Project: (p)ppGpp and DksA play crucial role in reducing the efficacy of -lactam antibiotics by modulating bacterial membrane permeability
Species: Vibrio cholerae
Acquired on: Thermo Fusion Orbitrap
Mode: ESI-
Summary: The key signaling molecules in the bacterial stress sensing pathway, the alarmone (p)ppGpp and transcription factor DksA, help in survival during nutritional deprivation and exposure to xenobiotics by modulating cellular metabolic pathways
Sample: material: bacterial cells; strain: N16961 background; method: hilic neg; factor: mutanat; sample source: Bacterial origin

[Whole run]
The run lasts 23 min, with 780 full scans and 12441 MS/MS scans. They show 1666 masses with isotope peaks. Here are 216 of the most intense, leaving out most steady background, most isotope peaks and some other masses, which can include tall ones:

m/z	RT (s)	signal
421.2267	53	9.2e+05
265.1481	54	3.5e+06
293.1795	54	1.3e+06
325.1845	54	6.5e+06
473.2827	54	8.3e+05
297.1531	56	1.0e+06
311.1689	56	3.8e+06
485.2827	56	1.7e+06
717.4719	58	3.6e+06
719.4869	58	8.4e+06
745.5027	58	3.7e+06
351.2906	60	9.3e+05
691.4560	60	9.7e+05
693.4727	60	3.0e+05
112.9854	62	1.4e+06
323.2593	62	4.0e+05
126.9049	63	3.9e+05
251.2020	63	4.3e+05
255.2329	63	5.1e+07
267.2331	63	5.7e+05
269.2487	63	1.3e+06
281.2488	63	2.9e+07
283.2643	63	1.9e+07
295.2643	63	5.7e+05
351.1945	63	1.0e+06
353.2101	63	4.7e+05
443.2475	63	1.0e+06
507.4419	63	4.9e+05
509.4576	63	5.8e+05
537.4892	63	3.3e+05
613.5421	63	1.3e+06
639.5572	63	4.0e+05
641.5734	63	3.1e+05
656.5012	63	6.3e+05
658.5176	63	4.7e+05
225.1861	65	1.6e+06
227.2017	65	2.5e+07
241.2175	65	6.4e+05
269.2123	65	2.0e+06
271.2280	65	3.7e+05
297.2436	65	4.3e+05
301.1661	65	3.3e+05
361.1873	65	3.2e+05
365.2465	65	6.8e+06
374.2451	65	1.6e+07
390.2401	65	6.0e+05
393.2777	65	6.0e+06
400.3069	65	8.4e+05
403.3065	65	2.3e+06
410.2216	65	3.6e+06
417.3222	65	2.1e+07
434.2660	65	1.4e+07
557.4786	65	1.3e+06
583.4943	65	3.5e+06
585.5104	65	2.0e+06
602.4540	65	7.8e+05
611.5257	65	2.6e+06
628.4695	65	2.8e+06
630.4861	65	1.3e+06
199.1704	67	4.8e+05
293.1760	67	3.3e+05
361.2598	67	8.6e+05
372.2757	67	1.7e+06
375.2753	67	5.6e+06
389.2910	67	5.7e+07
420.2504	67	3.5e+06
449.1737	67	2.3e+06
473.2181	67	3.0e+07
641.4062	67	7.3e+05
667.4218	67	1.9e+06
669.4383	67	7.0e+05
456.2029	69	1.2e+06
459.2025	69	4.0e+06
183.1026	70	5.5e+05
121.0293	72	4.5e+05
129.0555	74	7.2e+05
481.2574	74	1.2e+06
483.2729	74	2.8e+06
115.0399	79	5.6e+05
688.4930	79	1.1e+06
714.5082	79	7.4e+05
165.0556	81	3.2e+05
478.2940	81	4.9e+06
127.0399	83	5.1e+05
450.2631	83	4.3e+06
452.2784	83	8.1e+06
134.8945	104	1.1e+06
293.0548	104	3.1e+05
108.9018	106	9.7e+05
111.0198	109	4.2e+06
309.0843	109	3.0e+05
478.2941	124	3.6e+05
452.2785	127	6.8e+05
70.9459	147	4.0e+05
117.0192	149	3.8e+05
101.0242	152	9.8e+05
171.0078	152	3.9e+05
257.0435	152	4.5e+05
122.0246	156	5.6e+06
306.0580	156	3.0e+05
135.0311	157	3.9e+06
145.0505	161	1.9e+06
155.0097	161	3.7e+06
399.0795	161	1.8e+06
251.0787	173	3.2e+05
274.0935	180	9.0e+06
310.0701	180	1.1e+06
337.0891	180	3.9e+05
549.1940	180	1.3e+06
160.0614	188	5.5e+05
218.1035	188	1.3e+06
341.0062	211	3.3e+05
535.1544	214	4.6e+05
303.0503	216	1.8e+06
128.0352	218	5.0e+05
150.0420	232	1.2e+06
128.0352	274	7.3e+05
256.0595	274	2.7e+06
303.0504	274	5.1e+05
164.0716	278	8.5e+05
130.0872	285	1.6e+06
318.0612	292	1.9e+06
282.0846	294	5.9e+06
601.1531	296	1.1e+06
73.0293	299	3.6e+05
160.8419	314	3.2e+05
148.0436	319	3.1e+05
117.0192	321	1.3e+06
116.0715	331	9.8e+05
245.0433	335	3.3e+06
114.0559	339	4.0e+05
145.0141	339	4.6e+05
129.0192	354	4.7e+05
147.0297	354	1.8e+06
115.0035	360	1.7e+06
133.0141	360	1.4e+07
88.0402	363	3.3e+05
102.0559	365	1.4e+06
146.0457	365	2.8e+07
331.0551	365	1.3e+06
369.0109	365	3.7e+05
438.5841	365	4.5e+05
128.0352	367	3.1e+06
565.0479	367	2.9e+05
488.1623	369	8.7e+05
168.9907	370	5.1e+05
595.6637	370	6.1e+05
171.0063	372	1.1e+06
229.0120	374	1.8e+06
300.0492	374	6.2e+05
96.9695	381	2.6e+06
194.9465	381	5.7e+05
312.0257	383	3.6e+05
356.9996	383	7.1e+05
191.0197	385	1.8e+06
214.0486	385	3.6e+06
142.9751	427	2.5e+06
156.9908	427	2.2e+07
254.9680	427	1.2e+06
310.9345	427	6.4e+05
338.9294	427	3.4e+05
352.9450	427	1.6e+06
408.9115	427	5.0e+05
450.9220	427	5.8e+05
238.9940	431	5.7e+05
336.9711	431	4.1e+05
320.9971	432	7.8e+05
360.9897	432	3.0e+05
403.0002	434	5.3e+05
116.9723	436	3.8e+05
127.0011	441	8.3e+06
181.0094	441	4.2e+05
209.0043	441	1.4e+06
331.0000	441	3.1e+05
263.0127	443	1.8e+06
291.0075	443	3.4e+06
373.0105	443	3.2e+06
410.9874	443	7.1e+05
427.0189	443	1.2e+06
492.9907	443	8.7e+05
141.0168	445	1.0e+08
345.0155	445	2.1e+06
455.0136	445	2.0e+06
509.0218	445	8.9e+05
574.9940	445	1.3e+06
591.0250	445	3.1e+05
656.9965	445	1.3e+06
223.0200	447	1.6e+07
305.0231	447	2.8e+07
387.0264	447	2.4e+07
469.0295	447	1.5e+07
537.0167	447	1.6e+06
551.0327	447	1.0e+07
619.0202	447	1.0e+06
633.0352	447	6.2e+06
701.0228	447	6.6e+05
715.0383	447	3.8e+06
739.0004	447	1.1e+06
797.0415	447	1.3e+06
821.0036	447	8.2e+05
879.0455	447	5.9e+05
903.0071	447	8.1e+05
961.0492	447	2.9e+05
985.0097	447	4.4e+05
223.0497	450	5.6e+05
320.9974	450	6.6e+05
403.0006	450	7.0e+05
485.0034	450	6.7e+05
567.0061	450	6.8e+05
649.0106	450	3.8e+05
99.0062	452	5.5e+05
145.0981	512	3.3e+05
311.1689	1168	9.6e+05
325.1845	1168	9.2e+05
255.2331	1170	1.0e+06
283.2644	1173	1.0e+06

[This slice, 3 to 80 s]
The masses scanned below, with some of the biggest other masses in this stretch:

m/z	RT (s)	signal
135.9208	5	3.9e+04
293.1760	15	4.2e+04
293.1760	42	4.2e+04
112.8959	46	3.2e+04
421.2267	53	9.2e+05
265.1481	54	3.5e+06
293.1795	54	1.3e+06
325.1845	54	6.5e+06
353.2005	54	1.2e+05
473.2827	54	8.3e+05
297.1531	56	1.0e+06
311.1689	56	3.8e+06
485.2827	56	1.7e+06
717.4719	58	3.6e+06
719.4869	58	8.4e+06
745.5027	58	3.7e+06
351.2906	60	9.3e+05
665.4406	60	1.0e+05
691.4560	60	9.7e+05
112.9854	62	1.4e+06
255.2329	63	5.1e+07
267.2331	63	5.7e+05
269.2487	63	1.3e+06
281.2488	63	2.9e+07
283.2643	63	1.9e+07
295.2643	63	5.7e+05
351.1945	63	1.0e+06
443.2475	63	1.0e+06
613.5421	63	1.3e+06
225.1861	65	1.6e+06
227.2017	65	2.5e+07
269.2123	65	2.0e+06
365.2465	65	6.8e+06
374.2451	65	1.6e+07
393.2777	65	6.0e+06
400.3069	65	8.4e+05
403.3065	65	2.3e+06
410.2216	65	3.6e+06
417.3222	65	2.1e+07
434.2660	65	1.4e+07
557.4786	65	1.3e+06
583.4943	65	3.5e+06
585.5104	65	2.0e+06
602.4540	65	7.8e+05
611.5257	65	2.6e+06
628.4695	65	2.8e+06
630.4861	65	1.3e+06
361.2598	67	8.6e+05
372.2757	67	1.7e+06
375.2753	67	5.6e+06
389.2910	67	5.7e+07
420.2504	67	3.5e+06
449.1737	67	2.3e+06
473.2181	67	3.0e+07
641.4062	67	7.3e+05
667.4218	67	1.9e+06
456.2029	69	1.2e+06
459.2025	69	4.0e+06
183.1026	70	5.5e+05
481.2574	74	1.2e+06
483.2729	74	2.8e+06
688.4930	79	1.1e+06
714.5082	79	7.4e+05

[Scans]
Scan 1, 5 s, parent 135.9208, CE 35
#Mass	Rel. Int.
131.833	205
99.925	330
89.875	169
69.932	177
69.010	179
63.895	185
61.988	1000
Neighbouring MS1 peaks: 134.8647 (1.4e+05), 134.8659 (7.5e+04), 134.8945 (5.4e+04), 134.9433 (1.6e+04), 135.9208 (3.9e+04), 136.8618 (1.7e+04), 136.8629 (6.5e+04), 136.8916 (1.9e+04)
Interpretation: Reads as inorganic or metal-containing ion.

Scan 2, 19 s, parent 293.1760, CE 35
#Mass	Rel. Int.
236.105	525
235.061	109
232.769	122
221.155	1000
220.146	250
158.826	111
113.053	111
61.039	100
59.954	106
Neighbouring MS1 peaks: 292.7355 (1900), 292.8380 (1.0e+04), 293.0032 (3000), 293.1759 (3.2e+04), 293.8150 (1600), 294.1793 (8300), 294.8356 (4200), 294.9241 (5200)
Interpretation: Ion formula C17H25O4-; adduct and structure open.
Fragment ions:
220.146 C14H20O2-•
221.155 C14H21O2- (loss of C3H4O2)
236.105 C13H16O4-•

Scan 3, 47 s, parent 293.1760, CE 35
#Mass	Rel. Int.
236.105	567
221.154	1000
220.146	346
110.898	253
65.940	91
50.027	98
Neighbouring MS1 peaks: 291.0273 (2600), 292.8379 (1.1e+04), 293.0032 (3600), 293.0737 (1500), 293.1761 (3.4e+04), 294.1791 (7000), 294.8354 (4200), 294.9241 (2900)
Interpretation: Ion formula C17H25O4-; adduct and structure open.
Fragment ions:
220.146 C14H20O2-•
221.154 C14H21O2- (loss of C3H4O2)
236.105 C13H16O4-•

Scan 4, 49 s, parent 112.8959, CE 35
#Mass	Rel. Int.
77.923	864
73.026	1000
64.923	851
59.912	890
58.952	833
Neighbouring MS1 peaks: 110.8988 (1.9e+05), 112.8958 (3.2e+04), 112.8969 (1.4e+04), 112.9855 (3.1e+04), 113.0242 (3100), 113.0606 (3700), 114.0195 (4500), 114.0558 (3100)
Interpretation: Reads as inorganic or metal-containing ion. The spectrum may be mixed.

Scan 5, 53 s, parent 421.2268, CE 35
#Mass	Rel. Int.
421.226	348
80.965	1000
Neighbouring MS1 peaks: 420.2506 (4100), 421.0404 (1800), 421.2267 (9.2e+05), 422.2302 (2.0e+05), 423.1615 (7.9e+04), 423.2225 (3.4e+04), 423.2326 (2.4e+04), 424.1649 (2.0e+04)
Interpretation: Ion C20H37O7S-, likely [M-H]- of C20H38O7S; structure open. Class: Fatty Acyls.
Fragment ions:
80.965 HO3S-
421.226 precursor

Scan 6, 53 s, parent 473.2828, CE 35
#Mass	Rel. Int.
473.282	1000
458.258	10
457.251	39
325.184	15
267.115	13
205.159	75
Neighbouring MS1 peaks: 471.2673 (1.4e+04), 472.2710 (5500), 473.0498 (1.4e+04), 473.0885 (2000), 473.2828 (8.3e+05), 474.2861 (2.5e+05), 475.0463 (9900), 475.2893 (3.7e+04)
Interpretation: Ion C28H42O4P-, likely [M-H]- of C28H43O4P; structure open.
Possible structures for C28H43O4P [M-H]- (probability):
0.12 bis(3,5-ditert-butyl-4-hydroxyphenyl)phosphinic acid, CC(C)(C)c1cc(P(=O)(O)c2cc(C(C)(C)C)c(O)c(C(C)(C)C)c2)cc(C(C)(C)C)c1O
0.07 bis(2,4-ditert-butylphenyl) hydrogen phosphate, CC(C)(C)c1ccc(OP(=O)(O)Oc2ccc(C(C)(C)C)cc2C(C)(C)C)c(C(C)(C)C)c1
0.03 bis(3,5-ditert-butylphenyl) hydrogen phosphate, CC(C)(C)c1cc(OP(=O)(O)Oc2cc(C(C)(C)C)cc(C(C)(C)C)c2)cc(C(C)(C)C)c1
0.78 other
Fragment ions:
205.159 C14H21O-
267.115 C14H20O3P-
457.251 C27H38O4P- (loss of CH4)
458.258 C27H39O4P-•
473.282 precursor

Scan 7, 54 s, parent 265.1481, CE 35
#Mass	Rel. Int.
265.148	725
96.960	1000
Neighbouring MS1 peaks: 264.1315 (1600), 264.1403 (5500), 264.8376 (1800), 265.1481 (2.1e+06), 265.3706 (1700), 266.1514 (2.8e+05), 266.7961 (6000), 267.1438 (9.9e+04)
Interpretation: [M-H]- of C12H26O4S: Dodecyl sulfate, CCCCCCCCCCCCOS(=O)(=O)O, or an isomer much like it. Class: Organic sulfuric acids and derivatives.
Fragment ions:
96.960 HO4S- (loss of C12H24)
265.148 precursor

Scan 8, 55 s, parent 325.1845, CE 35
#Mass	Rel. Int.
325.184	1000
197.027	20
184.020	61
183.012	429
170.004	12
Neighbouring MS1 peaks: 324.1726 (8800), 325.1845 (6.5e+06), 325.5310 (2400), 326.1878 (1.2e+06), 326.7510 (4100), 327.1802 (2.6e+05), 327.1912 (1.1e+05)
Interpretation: Ion formula C18H29O3S-; adduct and structure open.
Fragment ions:
183.012 C8H7O3S- (loss of C10H22)
184.020 C8H8O3S-•
197.027 C9H9O3S- (loss of C9H20)
325.184 precursor

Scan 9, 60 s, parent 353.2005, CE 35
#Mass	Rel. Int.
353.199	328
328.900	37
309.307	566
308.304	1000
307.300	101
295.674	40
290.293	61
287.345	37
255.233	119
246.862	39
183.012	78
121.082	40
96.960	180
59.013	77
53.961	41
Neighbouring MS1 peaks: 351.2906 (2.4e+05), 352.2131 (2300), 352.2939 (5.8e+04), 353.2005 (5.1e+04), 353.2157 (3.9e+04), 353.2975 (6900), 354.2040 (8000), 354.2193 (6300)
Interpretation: Ion formula C16H33O6S-; adduct and structure open. Another ion of the same compound would help confirm this. Some main peaks are unassigned, so the spectrum may be mixed.

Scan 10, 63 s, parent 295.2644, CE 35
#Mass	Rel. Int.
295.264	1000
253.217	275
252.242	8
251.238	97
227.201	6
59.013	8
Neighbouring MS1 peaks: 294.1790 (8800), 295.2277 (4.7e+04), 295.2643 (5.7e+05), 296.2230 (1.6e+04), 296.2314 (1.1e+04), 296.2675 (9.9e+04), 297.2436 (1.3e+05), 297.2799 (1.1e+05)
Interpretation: Ion C19H35O2-, likely [M-H]- of C19H36O2; structure open.
Fragment ions:
251.238 C17H31O- (loss of C2H4O)
253.217 C16H29O2- (loss of C3H6)
295.264 precursor

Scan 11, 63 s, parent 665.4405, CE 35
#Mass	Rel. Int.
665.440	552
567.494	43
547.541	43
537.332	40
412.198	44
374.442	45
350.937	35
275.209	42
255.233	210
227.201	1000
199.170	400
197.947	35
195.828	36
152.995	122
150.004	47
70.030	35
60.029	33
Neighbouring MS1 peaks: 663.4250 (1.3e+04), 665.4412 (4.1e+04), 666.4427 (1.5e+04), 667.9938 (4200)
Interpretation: Fragments are those of a phosphatidylglycerol (or its isomer BMP). Mass fits PG 14:0_14:0, C34H67O10P, as [M-H]-. The spectrum gives chain length, not branching or attachment site.
Fragment ions:
152.995 C3H6O5P-
199.170 C12H23O2-
227.201 C14H27O2-
255.233 C16H31O2-
665.440 precursor

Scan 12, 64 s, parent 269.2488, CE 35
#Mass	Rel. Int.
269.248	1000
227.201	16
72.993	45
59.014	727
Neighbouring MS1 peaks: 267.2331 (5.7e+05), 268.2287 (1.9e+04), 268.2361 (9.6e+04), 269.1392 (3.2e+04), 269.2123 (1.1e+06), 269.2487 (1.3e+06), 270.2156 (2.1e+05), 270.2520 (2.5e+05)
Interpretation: Ion formula C17H33O2-; adduct and structure open.
Fragment ions:
59.014 C2H3O2-
269.248 precursor

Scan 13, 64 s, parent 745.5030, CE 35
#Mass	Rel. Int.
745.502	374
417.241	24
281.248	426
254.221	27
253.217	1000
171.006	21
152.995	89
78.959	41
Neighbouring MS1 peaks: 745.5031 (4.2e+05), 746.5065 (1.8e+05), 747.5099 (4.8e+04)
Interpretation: PG 16:1_18:1, C40H75O10P, [M-H]-; phosphatidylglycerol (or its isomer BMP) by its class-specific fragments.
Fragment ions:
78.959 O3P-
152.995 C3H6O5P-
253.217 C16H29O2-
281.248 C18H33O2-
745.502 precursor

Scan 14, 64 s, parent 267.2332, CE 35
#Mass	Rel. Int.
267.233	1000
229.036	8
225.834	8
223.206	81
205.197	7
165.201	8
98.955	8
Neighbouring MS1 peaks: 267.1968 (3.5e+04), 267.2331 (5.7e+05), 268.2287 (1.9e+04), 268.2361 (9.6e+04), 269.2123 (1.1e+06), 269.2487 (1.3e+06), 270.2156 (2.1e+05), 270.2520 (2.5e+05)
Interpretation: Ion formula C17H31O2-; adduct and structure open.
Fragment ions:
223.206 C15H27O- (loss of C2H4O)
267.233 precursor

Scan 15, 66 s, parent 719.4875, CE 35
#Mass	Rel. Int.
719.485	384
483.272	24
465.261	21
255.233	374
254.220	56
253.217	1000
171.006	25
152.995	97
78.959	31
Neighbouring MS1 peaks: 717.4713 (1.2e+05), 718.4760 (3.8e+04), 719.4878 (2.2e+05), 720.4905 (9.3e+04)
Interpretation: PG 16:0_16:1, C38H73O10P, [M-H]-; phosphatidylglycerol (or its isomer BMP) by its class-specific fragments. Chain lengths come from the fragments; sn-positions and double-bond positions are open.
Fragment ions:
152.995 C3H6O5P-
253.217 C16H29O2-
255.233 C16H31O2-
719.485 precursor

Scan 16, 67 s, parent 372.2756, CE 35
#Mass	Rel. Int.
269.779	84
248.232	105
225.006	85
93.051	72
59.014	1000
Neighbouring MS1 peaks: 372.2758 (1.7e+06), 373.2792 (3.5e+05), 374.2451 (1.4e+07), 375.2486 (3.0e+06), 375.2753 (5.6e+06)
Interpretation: Ion formula C20H38NO5-; adduct and structure open.
Fragment ions:
59.014 C2H3O2-

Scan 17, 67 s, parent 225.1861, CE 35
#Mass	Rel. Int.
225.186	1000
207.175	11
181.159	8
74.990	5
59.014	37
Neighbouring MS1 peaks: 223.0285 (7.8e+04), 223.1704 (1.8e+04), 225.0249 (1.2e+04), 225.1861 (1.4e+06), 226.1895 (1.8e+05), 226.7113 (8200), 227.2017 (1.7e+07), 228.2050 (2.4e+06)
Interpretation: Ion C14H25O2-, likely [M-H]- of C14H26O2; structure open. Class: Fatty Acyls.
Fragment ions:
59.014 C2H3O2- (loss of C12H22)
181.159 C12H21O- (loss of C2H4O)
207.175 C14H23O- (loss of H2O)
225.186 precursor

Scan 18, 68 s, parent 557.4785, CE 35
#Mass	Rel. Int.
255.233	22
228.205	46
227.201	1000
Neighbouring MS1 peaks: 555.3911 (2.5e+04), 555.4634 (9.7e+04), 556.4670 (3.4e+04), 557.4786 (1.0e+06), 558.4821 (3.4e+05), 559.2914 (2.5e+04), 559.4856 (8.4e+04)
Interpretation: Tentative composition C33H65O6-. Another ion of the same compound would help confirm this.
Fragment ions:
227.201 C14H27O2-

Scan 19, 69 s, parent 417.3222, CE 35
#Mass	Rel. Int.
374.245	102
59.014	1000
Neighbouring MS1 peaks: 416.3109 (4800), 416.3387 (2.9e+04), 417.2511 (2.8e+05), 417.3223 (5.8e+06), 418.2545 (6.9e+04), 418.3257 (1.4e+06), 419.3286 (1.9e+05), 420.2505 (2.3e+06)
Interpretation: Ion formula C23H45O6-; adduct and structure open.
Fragment ions:
59.014 C2H3O2-

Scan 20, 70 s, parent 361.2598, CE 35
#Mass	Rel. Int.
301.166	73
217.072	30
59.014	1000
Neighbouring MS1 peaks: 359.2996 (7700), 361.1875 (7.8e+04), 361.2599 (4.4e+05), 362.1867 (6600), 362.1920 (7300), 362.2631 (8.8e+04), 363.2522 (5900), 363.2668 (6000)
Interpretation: Ion formula C19H37O6-; adduct and structure open.
Fragment ions:
59.014 C2H3O2-

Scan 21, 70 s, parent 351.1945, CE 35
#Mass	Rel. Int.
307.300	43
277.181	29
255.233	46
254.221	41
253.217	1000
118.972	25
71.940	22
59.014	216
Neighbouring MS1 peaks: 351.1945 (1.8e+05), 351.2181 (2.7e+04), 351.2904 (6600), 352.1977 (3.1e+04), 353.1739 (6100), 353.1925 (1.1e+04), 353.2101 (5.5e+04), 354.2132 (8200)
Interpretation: Ion C16H32O6P-; neutral C16H33O6P, RDBE 1; structure open.
Fragment ions:
59.014 C2H3O2-
253.217 C16H29O2- (loss of H3PO4)
255.233 C16H31O2- (loss of HO4P)

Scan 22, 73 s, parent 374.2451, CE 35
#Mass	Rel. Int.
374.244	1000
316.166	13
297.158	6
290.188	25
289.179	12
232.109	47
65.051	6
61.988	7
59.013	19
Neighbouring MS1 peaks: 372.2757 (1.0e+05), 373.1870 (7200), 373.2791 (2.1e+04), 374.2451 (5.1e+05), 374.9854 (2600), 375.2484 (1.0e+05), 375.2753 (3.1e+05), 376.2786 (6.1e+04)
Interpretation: Ion formula C21H32N3O3-; adduct and structure open. Class: Benzene and substituted derivatives.
Fragment ions:
59.013 C2H3O2-
232.109 C12H14N3O2- (loss of C9H18O)
289.179 C18H25O3- (loss of C3H7N3)
290.188 C18H26O3-•
316.166 C17H22N3O3- (loss of C4H10)
374.244 precursor

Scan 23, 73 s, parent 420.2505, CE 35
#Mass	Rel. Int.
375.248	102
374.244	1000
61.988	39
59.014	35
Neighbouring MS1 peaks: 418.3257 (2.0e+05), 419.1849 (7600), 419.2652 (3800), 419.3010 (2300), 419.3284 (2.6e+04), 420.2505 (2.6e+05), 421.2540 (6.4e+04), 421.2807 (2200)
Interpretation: Comes out with scan 22, and together they fit one molecule, C21H33N3O3, as [M-H]- there and [M+HCOO]- here. The ion is then C22H34N3O5-.
Fragment ions:
374.244 C21H32N3O3- (loss of CH2O2)

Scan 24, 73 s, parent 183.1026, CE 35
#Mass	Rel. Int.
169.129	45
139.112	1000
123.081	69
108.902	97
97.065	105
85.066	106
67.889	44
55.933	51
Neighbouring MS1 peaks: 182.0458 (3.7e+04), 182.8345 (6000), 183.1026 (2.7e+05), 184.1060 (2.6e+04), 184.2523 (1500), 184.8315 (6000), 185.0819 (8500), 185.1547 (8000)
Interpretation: Ion C10H15O3-, likely [M-H]- of C10H16O3; structure open.
Fragment ions:
85.066 C5H9O- (loss of C5H6O2)
97.065 C6H9O- (loss of C4H6O2)
123.081 C8H11O- (loss of C2H4O2)
139.112 C9H15O- (loss of CO2)

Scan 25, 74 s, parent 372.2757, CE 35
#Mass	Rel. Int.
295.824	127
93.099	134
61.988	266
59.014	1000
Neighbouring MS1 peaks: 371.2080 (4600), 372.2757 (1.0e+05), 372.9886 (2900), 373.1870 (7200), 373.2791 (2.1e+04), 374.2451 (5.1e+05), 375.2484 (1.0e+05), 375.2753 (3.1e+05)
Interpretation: Ion formula C20H38NO5-; adduct and structure open.
Fragment ions:
59.014 C2H3O2-

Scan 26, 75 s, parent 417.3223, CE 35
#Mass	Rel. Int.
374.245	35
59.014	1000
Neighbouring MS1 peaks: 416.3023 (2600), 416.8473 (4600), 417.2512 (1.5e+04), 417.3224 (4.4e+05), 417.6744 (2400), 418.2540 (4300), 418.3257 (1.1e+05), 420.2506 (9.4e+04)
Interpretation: Ion formula C23H45O6-; adduct and structure open.
Fragment ions:
59.014 C2H3O2-

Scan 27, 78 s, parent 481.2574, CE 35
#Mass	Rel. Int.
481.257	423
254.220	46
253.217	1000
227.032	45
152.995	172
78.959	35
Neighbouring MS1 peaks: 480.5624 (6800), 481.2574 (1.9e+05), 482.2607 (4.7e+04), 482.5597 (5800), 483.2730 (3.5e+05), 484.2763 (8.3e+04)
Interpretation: lysophosphatidylglycerol; LPG 16:1; C22H43O9P; [M-H]-.
Fragment ions:
152.995 C3H6O5P-
227.032 C6H12O7P-
253.217 C16H29O2-
481.257 precursor

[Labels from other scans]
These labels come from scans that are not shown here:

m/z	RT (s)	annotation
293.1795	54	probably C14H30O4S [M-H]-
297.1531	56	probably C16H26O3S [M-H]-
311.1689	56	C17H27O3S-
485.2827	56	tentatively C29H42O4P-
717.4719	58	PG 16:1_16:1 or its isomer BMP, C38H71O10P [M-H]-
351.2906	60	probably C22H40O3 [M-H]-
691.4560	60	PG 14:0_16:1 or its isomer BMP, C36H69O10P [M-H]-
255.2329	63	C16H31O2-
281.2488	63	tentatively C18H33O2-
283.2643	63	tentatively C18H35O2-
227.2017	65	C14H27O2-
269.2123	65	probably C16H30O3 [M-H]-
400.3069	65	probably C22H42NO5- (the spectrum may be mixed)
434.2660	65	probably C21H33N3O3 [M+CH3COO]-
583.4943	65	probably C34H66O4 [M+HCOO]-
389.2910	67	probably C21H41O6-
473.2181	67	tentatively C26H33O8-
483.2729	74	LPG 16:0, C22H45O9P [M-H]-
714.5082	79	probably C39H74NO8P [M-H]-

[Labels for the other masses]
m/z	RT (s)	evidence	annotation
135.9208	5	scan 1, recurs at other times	probably an inorganic or metal-containing ion (perhaps background, or a peak's tail)
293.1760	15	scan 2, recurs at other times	C17H25O4- (perhaps background, or a peak's tail)
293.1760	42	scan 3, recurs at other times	C17H25O4- (perhaps background, or a peak's tail)
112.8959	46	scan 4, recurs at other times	probably an inorganic or metal-containing ion (perhaps background, or a peak's tail)
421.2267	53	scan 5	probably C20H38O7S [M-H]-
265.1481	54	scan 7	Dodecyl sulfate or an isomer, C12H26O4S [M-H]-, usually a lab contaminant
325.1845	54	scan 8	C18H29O3S-
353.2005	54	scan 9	probably C16H33O6S- (the spectrum may be mixed)
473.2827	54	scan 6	probably C28H43O4P [M-H]-
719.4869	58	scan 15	PG 16:0_16:1 or its isomer BMP, C38H73O10P [M-H]-
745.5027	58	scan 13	PG 16:1_18:1 or its isomer BMP, C40H75O10P [M-H]-
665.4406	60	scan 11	PG 14:0_14:0 or its isomer BMP, C34H67O10P [M-H]-
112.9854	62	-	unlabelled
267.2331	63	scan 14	C17H31O2-
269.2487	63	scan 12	C17H33O2-
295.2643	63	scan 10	probably C19H36O2 [M-H]-
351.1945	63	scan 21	C16H32O6P-
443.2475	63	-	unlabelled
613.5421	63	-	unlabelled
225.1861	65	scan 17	probably C14H26O2 [M-H]-
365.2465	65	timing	probably [M+Cl]- of the molecule that gives 389.2910 (C19H38O4)
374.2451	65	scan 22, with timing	probably [M-H]- of the molecule that gives 434.2660 (C21H33N3O3)
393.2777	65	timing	probably [M+Cl]- of the molecule that gives 417.3222 (C21H42O4)
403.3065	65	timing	probably [M+HCOO]- of the molecule that gives 417.3222 (C21H42O4)
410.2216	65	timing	probably [M+Cl]- of the molecule that gives 434.2660 (C21H33N3O3)
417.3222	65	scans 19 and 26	C23H45O6-, which with 403.3065 and 393.2777 fits [M+CH3COO]- of C21H42O4
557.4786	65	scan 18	tentatively C33H65O6-
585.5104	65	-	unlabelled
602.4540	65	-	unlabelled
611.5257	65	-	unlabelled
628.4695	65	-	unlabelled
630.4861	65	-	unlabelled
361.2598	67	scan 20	C19H37O6-
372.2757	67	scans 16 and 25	C20H38NO5-
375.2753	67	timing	probably [M+HCOO]- of the molecule that gives 389.2910 (C19H38O4)
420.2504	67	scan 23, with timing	probably [M+HCOO]- of the molecule that gives 434.2660 (C21H33N3O3)
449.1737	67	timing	probably [M+Cl]- of the molecule that gives 473.2181 (tentatively C24H30O6)
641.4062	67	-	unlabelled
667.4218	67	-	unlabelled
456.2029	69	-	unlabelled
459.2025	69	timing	probably [M+HCOO]- of the molecule that gives 473.2181 (tentatively C24H30O6)
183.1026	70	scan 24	probably C10H16O3 [M-H]-
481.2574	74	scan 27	LPG 16:1, C22H43O9P [M-H]-
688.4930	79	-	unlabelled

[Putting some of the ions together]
- At 65 s, 4 masses probably come from one molecule, C21H33N3O3: 434.2660 [M+CH3COO]-, 374.2451 [M-H]-, 420.2504 [M+HCOO]- and 410.2216 [M+Cl]-.
- At 65 s, 3 masses probably come from one molecule, C21H42O4: 417.3222 [M+CH3COO]-, 403.3065 [M+HCOO]- and 393.2777 [M+Cl]-.
- At 67 s, 3 masses probably come from one molecule, C19H38O4: 389.2910 [M+CH3COO]-, 375.2753 [M+HCOO]- and 365.2465 [M+Cl]-.
- At 67 s, 3 masses probably come from one molecule, C24H30O6: 473.2181 [M+CH3COO]-, 459.2025 [M+HCOO]- and 449.1737 [M+Cl]-.